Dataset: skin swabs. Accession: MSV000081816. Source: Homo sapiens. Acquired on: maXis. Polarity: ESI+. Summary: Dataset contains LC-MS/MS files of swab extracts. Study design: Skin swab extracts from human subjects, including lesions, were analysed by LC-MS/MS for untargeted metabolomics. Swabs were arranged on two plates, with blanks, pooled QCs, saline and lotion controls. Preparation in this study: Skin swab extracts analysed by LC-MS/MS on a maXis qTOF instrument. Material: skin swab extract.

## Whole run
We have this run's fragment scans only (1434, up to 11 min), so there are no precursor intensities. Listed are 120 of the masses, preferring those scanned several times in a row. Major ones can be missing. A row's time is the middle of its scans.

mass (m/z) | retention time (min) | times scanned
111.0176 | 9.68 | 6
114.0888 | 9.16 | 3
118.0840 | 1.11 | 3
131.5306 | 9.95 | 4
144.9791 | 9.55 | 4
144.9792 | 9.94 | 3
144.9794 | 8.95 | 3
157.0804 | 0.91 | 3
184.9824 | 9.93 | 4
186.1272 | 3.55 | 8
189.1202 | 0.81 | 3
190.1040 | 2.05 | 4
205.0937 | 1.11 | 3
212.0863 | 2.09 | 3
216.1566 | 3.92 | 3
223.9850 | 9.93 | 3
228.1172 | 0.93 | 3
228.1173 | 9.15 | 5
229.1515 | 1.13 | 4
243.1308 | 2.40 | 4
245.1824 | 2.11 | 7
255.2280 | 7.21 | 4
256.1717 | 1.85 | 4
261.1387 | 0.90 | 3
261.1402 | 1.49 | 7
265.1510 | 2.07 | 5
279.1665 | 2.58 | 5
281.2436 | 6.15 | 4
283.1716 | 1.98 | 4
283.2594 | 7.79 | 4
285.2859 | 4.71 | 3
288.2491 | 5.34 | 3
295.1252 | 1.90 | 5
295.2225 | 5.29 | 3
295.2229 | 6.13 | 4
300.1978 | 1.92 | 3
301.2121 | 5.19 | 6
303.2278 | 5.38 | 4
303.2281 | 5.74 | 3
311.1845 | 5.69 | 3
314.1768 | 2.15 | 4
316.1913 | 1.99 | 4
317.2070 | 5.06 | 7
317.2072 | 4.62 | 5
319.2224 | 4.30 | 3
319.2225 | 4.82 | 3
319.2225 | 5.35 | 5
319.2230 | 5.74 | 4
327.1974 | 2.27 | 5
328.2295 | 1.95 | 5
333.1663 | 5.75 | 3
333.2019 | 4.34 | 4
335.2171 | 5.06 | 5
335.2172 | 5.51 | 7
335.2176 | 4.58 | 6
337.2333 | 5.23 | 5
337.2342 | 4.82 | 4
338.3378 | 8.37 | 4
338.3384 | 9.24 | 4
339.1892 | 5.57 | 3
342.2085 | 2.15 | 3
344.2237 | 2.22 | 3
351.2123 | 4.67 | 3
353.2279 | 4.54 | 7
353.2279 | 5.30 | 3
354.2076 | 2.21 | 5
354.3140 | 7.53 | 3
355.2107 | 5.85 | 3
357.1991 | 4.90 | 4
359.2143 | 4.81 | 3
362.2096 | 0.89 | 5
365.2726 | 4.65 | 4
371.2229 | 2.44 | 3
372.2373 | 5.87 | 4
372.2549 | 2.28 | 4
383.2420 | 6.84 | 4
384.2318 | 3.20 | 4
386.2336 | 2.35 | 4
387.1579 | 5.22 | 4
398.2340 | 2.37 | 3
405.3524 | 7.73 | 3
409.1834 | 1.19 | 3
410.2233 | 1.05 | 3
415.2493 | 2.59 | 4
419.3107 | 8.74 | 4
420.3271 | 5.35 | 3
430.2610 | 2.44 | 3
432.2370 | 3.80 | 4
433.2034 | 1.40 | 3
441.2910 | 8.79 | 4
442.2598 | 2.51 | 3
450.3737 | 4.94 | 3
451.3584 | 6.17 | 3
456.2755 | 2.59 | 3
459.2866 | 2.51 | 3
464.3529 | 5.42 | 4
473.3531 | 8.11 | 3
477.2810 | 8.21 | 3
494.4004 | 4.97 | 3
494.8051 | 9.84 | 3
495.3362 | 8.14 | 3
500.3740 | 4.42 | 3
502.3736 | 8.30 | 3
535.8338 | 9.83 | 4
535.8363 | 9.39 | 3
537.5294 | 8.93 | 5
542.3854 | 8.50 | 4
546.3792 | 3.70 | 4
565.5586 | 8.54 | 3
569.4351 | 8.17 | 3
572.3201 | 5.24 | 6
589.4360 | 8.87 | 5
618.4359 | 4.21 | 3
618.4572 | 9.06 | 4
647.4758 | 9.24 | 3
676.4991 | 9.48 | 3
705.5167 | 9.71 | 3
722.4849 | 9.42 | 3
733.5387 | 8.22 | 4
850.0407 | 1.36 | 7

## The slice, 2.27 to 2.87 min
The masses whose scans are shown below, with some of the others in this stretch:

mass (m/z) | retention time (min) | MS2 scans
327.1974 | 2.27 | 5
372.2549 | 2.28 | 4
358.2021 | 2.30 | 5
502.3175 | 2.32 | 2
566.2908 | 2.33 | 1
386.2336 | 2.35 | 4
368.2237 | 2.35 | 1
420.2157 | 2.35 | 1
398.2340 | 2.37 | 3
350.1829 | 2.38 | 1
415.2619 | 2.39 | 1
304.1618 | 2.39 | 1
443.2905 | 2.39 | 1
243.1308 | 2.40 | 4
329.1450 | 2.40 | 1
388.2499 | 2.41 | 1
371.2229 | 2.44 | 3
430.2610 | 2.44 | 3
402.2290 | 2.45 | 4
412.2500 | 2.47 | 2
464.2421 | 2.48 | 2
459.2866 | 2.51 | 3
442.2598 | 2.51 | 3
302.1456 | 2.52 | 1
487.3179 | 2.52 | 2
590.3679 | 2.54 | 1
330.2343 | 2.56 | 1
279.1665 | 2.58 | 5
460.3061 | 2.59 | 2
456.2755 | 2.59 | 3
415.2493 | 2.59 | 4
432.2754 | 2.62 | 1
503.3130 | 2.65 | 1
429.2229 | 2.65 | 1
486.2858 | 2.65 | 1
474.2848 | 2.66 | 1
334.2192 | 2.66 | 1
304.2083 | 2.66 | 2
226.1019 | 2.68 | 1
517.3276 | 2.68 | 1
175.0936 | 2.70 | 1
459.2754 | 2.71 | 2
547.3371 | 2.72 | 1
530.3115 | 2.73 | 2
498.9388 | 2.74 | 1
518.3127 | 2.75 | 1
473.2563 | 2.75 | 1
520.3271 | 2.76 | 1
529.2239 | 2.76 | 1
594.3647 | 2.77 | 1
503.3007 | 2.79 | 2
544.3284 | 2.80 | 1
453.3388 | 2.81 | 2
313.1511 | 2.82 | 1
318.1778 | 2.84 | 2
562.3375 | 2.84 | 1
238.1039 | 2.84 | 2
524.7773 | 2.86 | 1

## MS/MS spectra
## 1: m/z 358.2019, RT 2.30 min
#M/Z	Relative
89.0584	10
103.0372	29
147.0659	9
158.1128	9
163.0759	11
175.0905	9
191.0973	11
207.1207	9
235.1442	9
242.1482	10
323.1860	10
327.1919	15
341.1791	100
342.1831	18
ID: Best ion formula, uncertain: C21H28NO4+. This scan alone may not settle the call.

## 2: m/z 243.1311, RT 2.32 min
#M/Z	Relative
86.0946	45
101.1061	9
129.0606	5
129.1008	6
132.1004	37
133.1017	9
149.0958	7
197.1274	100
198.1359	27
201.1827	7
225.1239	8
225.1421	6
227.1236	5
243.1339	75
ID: Tentatively Pyroglutamylleucine, CC(C)CC(NC(=O)C1CCC(=O)N1)C(=O)O or a related isomer (C11H18N2O4, [M+H]+). Class: Carboxylic acids and derivatives.
Fragment ions:
86.0946 = C5H12N+
101.1061 = C5H13N2+
129.1008 = C6H13N2O+
132.1004 = C6H14NO2+
149.0958 = C10H13O+
197.1274 = C10H17N2O2+
225.1239 = C11H17N2O3+
243.1339 = C11H19N2O4+ precursor
Structure candidates for C11H18N2O4 [M+H]+, most likely first:
Pyroglutamylleucine, CC(C)CC(NC(=O)C1CCC(=O)N1)C(=O)O: 0.43
PyroglutamylIsoleucine, CCC(C)C(NC(=O)C1CCC(=O)N1)C(=O)O: 0.09
none of these: 0.48

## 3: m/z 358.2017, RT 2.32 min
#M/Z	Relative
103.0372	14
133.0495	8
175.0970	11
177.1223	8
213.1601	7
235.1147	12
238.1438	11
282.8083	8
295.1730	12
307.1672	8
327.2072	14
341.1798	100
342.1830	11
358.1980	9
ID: Best ion formula, uncertain: C21H28NO4+. This scan alone may not settle the call.

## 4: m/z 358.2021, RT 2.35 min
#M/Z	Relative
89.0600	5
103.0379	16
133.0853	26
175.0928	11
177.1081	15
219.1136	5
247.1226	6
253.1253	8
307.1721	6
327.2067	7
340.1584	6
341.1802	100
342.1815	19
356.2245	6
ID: Best ion formula, uncertain: C21H28NO4+. This scan alone may not settle the call.

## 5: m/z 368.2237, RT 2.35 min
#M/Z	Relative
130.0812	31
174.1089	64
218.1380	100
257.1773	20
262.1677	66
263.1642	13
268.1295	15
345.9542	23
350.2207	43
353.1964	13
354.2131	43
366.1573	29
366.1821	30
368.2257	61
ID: Best ion formula, uncertain: C16H34NO8+. Another ion of the same compound would help confirm this.

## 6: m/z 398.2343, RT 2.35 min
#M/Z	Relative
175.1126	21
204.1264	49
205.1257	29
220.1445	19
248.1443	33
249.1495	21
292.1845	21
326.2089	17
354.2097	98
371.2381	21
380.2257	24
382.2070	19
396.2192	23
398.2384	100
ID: Best ion formula, uncertain: C17H36NO9+. This scan alone may not settle the call.

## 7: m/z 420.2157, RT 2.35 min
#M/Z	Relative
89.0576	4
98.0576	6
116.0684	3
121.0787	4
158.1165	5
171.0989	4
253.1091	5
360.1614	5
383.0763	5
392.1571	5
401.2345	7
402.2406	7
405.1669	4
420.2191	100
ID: Best ion formula, uncertain: C17H35NNaO9+. Another ion of the same compound would help confirm this.

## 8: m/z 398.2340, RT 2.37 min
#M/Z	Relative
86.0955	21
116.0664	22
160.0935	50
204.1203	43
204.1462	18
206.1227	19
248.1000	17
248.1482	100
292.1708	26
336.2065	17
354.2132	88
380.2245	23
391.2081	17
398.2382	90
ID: Ion C17H36NO9+, likely [M+H]+ of C17H35NO9; structure open. This scan alone may not settle the call.
Fragment ions:
86.0955 = C5H12N+
204.1203 = C9H18NO4+
248.1482 = C11H22NO5+
354.2132 = C15H32NO8+
380.2245 = C17H34NO8+
398.2382 = C17H36NO9+ precursor

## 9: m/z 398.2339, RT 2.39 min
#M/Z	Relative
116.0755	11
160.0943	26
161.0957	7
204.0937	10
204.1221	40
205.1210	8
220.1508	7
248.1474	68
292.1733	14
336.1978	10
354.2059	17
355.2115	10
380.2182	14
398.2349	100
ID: Ion C17H36NO9+, likely [M+H]+ of C17H35NO9; structure open. This scan alone may not settle the call.
Fragment ions:
204.1221 = C9H18NO4+
205.1210 = C13H17O2+
248.1474 = C11H22NO5+
292.1733 = C13H26NO6+
336.1978 = C15H30NO7+
398.2349 = C17H36NO9+ precursor

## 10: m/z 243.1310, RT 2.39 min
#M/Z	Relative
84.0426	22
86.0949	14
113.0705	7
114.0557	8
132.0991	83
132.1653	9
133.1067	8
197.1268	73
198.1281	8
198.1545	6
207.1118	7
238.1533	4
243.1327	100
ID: Ion C11H19N2O4+, likely [M+H]+ of C11H18N2O4; structure open.
Fragment ions:
84.0426 = C4H6NO+
86.0949 = C5H12N+
113.0705 = C5H9N2O+
114.0557 = C5H8NO2+
197.1268 = C10H17N2O2+
207.1118 = C11H15N2O2+
243.1327 = C11H19N2O4+ precursor
Structure candidates for C11H18N2O4 [M+H]+, most likely first:
Pyroglutamylleucine, CC(C)CC(NC(=O)C1CCC(=O)N1)C(=O)O: 0.18
PyroglutamylIsoleucine, CCC(C)C(NC(=O)C1CCC(=O)N1)C(=O)O: 0.13
none of these: 0.69

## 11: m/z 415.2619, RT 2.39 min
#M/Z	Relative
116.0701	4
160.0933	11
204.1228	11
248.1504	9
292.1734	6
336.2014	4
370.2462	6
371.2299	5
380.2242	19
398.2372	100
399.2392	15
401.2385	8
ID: Appears at about the same time as scan 8, and the two masses fit one molecule, C17H35NO9, as [M+H]+ there and [M+NH4]+ here. So this ion is probably C17H39N2O9+.
Fragment ions:
116.0701 = C5H10NO2+
204.1228 = C9H18NO4+
336.2014 = C15H30NO7+
370.2462 = C16H36NO8+
371.2299 = C16H35O9+
380.2242 = C17H34NO8+
398.2372 = C17H36NO9+

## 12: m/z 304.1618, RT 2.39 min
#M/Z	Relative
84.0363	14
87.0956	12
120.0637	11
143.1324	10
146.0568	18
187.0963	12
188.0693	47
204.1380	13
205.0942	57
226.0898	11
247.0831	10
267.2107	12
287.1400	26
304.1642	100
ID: Best ion formula, uncertain: C16H22N3O3+. This scan alone may not settle the call.

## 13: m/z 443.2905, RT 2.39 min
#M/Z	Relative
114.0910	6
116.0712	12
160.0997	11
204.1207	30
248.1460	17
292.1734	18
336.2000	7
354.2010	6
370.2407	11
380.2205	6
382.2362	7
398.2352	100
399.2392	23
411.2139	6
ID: Losses from the precursor: C2H7N to 398.2352. Low-mass fragments fit 116.0712 C5H10NO2+. Formula: undetermined. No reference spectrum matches.

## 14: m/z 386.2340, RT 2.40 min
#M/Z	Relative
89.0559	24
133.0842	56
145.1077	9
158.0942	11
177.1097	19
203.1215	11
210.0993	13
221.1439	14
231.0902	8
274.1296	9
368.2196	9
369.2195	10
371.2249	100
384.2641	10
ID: Formula: undetermined. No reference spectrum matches.

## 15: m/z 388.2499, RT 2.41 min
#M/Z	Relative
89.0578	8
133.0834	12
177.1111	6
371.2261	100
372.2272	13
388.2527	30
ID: [M+NH4]+ of C16H34O9, probably Octaethylene glycol, OCCOCCOCCOCCOCCOCCOCCOCCO. This scan alone may not settle the call.
Fragment ions:
89.0578 = C4H9O2+ (*CCOCCO)
177.1111 = C8H17O4+ (*CCOCCOCCOCCO)
371.2261 = C16H35O9+
388.2527 = C16H38NO9+ precursor
Structure candidates for C16H34O9 [M+NH4]+, most likely first:
Octaethylene glycol, OCCOCCOCCOCCOCCOCCOCCOCCO: 0.74
none of these: 0.26

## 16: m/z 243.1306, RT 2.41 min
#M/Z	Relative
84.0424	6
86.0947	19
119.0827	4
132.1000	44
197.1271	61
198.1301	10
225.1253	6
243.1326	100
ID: Ion C11H19N2O4+, likely [M+H]+ of C11H18N2O4; structure open. Class: Carboxylic acids and derivatives.
Fragment ions:
84.0424 = C4H6NO+
86.0947 = C5H12N+
119.0827 = C4H11N2O2+
132.1000 = C6H14NO2+
197.1271 = C10H17N2O2+
225.1253 = C11H17N2O3+
243.1326 = C11H19N2O4+ precursor
Structure candidates for C11H18N2O4 [M+H]+, most likely first:
Pyroglutamylleucine, CC(C)CC(NC(=O)C1CCC(=O)N1)C(=O)O: 0.43
PyroglutamylIsoleucine, CCC(C)C(NC(=O)C1CCC(=O)N1)C(=O)O: 0.09
none of these: 0.48

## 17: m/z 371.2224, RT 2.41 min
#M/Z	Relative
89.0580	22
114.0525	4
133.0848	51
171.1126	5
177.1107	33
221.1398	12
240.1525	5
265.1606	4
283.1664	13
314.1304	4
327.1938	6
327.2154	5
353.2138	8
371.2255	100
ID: Appears at about the same time as scan 15, and together they fit one molecule, C16H34O9, as [M+NH4]+ there and [M+H]+ here. That would make the ion C16H35O9+.
Fragment ions:
89.0580 = C4H9O2+
133.0848 = C6H13O3+
177.1107 = C8H17O4+
221.1398 = C10H21O5+
353.2138 = C16H33O8+
371.2255 = C16H35O9+ precursor

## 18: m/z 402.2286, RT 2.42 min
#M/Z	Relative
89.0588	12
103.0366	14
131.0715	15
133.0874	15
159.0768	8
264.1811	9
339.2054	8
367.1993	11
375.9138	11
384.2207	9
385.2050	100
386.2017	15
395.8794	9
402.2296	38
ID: Losses from the precursor: NH3 to 385.2050. Low-mass fragments fit 89.0588 C4H9O2+. Formula: undetermined. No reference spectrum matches.

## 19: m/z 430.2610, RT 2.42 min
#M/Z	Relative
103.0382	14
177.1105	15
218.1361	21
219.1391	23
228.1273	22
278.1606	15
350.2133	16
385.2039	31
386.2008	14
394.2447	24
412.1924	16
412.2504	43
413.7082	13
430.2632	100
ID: Losses from the precursor: H2O to 412.2504, C2H7N to 385.2039. Low-mass fragments fit 103.0382 C4H7O3+. Formula: undetermined. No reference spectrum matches.

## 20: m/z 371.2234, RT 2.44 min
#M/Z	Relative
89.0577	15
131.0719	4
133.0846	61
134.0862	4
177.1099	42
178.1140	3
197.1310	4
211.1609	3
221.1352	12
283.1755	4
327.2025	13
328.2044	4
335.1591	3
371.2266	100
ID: Elutes with scan 15, and the two masses fit one molecule, C16H34O9, as [M+NH4]+ there and [M+H]+ here. Tentatively Octaethylene glycol, OCCOCCOCCOCCOCCOCCOCCOCCO or a related isomer (C16H34O9, [M+H]+).
Fragment ions:
89.0577 = C4H9O2+
131.0719 = C6H11O3+
133.0846 = C6H13O3+
177.1099 = C8H17O4+
197.1310 = C15H17+
283.1755 = C12H27O7+
327.2025 = C14H31O8+
371.2266 = C16H35O9+ precursor
Structure candidates for C16H34O9 [M+H]+, most likely first:
Octaethylene glycol, OCCOCCOCCOCCOCCOCCOCCOCCO: 0.34
none of these: 0.66

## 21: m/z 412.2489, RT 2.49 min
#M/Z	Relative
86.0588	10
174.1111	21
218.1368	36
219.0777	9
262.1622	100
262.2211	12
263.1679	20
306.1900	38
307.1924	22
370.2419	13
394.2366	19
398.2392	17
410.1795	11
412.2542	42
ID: Best ion formula, uncertain: C18H38NO9+. Another ion of the same compound would help confirm this.
Fragment ions:
86.0588 = C4H8NO+
174.1111 = C8H16NO3+
218.1368 = C10H20NO4+
262.1622 = C12H24NO5+
306.1900 = C14H28NO6+
370.2419 = C16H36NO8+
398.2392 = C17H36NO9+
412.2542 = C18H38NO9+ precursor

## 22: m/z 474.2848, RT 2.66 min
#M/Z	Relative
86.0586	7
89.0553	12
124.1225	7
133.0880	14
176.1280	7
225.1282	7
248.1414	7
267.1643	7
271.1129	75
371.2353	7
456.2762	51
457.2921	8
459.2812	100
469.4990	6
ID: Losses from the precursor: H2O to 456.2762. Low-mass fragments fit 86.0586 C4H8NO+. Formula: undetermined. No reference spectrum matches.

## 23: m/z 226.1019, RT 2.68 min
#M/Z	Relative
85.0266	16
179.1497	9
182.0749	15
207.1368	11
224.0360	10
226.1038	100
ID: Best ion formula, uncertain: C9H17NNaO4+. Another ion of the same compound would help confirm this.

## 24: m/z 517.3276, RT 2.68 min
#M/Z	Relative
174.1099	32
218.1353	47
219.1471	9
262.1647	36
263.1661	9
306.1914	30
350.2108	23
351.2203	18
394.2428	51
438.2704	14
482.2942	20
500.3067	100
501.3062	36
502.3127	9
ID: Best ion formula, uncertain: C22H49N2O11+. Class: Organooxygen compounds.
Fragment ions:
219.1471 = C13H19N2O+
262.1647 = C12H24NO5+
438.2704 = C20H40NO9+
482.2942 = C22H44NO10+
500.3067 = C22H46NO11+
501.3062 = C21H45N2O11+
Structure candidates for C22H45NO11 [M+NH4]+, most likely first:
CC(=O)N(CCOCCOCCOCCOCCO)CCOCCOCCOCCOCCO (in silico): 0.14
CC(=O)NCCOCCOCCOCCOCCOCCOCCOCCOCCOCCO (in silico): 0.03
none of these: 0.83

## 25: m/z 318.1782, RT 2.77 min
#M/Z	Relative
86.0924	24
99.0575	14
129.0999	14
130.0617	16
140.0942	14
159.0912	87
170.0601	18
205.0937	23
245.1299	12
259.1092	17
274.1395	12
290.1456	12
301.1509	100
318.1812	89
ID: Best ion formula, uncertain: C17H24N3O3+.
Fragment ions:
130.0617 = C4H8N3O2+
159.0912 = C10H11N2+
170.0601 = C11H8NO+
245.1299 = C14H17N2O2+
259.1092 = C14H15N2O3+
301.1509 = C17H21N2O3+
318.1812 = C17H24N3O3+ precursor
Structure candidates for C17H23N3O3 [M+H]+, most likely first:
tryptophylisoleucine, CCC(C)C(NC(=O)C(N)Cc1c[nH]c2ccccc12)C(=O)O: 0.22
CC(C)CC(NC(=O)C(N)Cc1c[nH]c2ccccc12)C(=O)O: 0.17
none of these: 0.61

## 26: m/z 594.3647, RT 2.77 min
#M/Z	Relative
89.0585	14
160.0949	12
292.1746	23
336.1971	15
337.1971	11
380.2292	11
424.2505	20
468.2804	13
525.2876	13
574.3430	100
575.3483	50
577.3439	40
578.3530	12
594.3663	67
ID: Composition C25H56NO14+; not identified further. This scan alone may not settle the call.

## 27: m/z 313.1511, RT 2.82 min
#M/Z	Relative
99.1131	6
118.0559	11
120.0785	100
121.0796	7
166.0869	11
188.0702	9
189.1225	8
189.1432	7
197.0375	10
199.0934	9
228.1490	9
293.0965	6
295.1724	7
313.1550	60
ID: [M+H]+ of C18H20N2O3; probably Phe-Phe, NC(Cc1ccccc1)C(=O)NC(Cc1ccccc1)C(=O)O or a near isomer. This scan alone may not settle the call.
Fragment ions:
166.0869 = C9H12NO2+
188.0702 = C11H10NO2+
313.1550 = C18H21N2O3+ precursor

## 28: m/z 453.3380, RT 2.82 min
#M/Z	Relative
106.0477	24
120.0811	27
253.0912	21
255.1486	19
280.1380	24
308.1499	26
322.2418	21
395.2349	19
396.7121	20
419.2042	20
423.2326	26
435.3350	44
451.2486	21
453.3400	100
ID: Best ion formula, uncertain: C24H45N4O4+. This scan alone may not settle the call. Much of the strong signal is not assigned to this ion.

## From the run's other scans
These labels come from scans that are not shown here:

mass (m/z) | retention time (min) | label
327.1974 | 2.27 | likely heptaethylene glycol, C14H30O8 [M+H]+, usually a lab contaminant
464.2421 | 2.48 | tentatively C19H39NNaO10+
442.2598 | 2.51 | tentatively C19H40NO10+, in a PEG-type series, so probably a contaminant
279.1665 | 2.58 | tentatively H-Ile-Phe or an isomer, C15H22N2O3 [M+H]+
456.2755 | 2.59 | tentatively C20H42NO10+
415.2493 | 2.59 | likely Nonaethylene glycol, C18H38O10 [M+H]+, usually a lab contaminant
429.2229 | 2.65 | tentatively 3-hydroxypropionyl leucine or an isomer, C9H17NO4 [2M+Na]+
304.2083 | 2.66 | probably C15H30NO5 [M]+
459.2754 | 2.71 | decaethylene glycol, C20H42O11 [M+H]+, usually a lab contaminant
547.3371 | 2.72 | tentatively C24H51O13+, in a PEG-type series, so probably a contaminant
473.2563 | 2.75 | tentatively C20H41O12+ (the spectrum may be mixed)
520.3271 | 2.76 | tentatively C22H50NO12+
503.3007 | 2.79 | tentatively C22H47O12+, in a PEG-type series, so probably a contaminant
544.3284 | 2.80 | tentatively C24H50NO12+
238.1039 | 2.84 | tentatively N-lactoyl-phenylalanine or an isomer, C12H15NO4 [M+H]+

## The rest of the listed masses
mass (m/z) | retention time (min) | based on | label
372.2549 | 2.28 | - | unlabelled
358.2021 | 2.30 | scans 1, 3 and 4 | tentatively C21H28NO4+
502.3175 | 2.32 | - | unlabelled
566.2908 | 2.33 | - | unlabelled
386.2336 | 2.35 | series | probably a PEG-type polymer or detergent, in a series 44.026 Da apart in neutral mass
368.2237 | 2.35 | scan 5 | tentatively C16H34NO8+
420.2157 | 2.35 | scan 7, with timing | probably [M+Na]+ of the molecule that gives 398.2340 (C17H35NO9), in a PEG-type series, so probably a contaminant
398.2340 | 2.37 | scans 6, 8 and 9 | probably C17H35NO9 [M+H]+, in a PEG-type series, so probably a contaminant
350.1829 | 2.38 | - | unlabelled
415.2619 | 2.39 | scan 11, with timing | probably [M+NH4]+ of the molecule that gives 398.2340 (C17H35NO9), in a PEG-type series, so probably a contaminant
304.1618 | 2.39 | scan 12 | tentatively C16H22N3O3+
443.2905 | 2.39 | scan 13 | unlabelled
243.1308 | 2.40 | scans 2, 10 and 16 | tentatively Pyroglutamylleucine or an isomer, C11H18N2O4 [M+H]+
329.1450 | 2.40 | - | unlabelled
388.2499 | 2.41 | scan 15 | likely Octaethylene glycol, C16H34O9 [M+NH4]+, usually a lab contaminant
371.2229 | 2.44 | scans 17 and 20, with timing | probably [M+H]+ of the molecule that gives 388.2499 (likely Octaethylene glycol), usually a lab contaminant
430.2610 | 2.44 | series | probably a PEG-type polymer or detergent, in a series 44.026 Da apart in neutral mass
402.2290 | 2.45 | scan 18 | unlabelled
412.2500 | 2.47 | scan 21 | tentatively C18H38NO9+
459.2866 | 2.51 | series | probably a PEG-type polymer or detergent, in a series 44.026 Da apart in neutral mass
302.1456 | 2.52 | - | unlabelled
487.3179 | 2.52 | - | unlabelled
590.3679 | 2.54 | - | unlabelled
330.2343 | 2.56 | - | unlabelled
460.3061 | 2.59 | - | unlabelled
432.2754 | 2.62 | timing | probably [M+NH4]+ of the molecule that gives 415.2493 (likely Nonaethylene glycol), usually a lab contaminant
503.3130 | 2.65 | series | probably a PEG-type polymer or detergent, in a series 44.026 Da apart in neutral mass
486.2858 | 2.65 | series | probably a PEG-type polymer or detergent, in a series 44.026 Da apart in neutral mass
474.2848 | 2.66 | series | probably a PEG-type polymer or detergent, in a series 44.026 Da apart in neutral mass
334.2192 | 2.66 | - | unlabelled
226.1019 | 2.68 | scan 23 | tentatively C9H17NNaO4+
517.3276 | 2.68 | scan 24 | tentatively C22H49N2O11+
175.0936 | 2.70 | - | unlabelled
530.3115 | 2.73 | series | probably a PEG-type polymer or detergent, in a series 44.026 Da apart in neutral mass
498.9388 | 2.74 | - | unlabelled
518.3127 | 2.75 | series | probably a PEG-type polymer or detergent, in a series 44.026 Da apart in neutral mass
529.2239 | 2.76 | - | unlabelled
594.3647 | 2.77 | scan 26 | probably C25H56NO14+
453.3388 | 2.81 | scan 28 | tentatively C24H45N4O4+ (the spectrum may be mixed)
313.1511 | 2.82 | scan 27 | likely Phe-Phe or an isomer, C18H20N2O3 [M+H]+
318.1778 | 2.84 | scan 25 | tentatively C17H24N3O3+
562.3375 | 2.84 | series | probably a PEG-type polymer or detergent, in a series 44.026 Da apart in neutral mass
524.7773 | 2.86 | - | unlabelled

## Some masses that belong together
- At 2.37 min, 3 masses probably come from one molecule, C17H35NO9, in a PEG-type series, so probably a contaminant: 398.2340 [M+H]+, 420.2157 [M+Na]+ and 415.2619 [M+NH4]+.
- At 2.41 min, 2 masses probably come from one molecule, likely Octaethylene glycol (C16H34O9), usually a lab contaminant: 388.2499 [M+NH4]+ and 371.2229 [M+H]+.
- At 2.59 min, 2 masses probably come from one molecule, likely Nonaethylene glycol (C18H38O10), usually a lab contaminant: 415.2493 [M+H]+ and 432.2754 [M+NH4]+.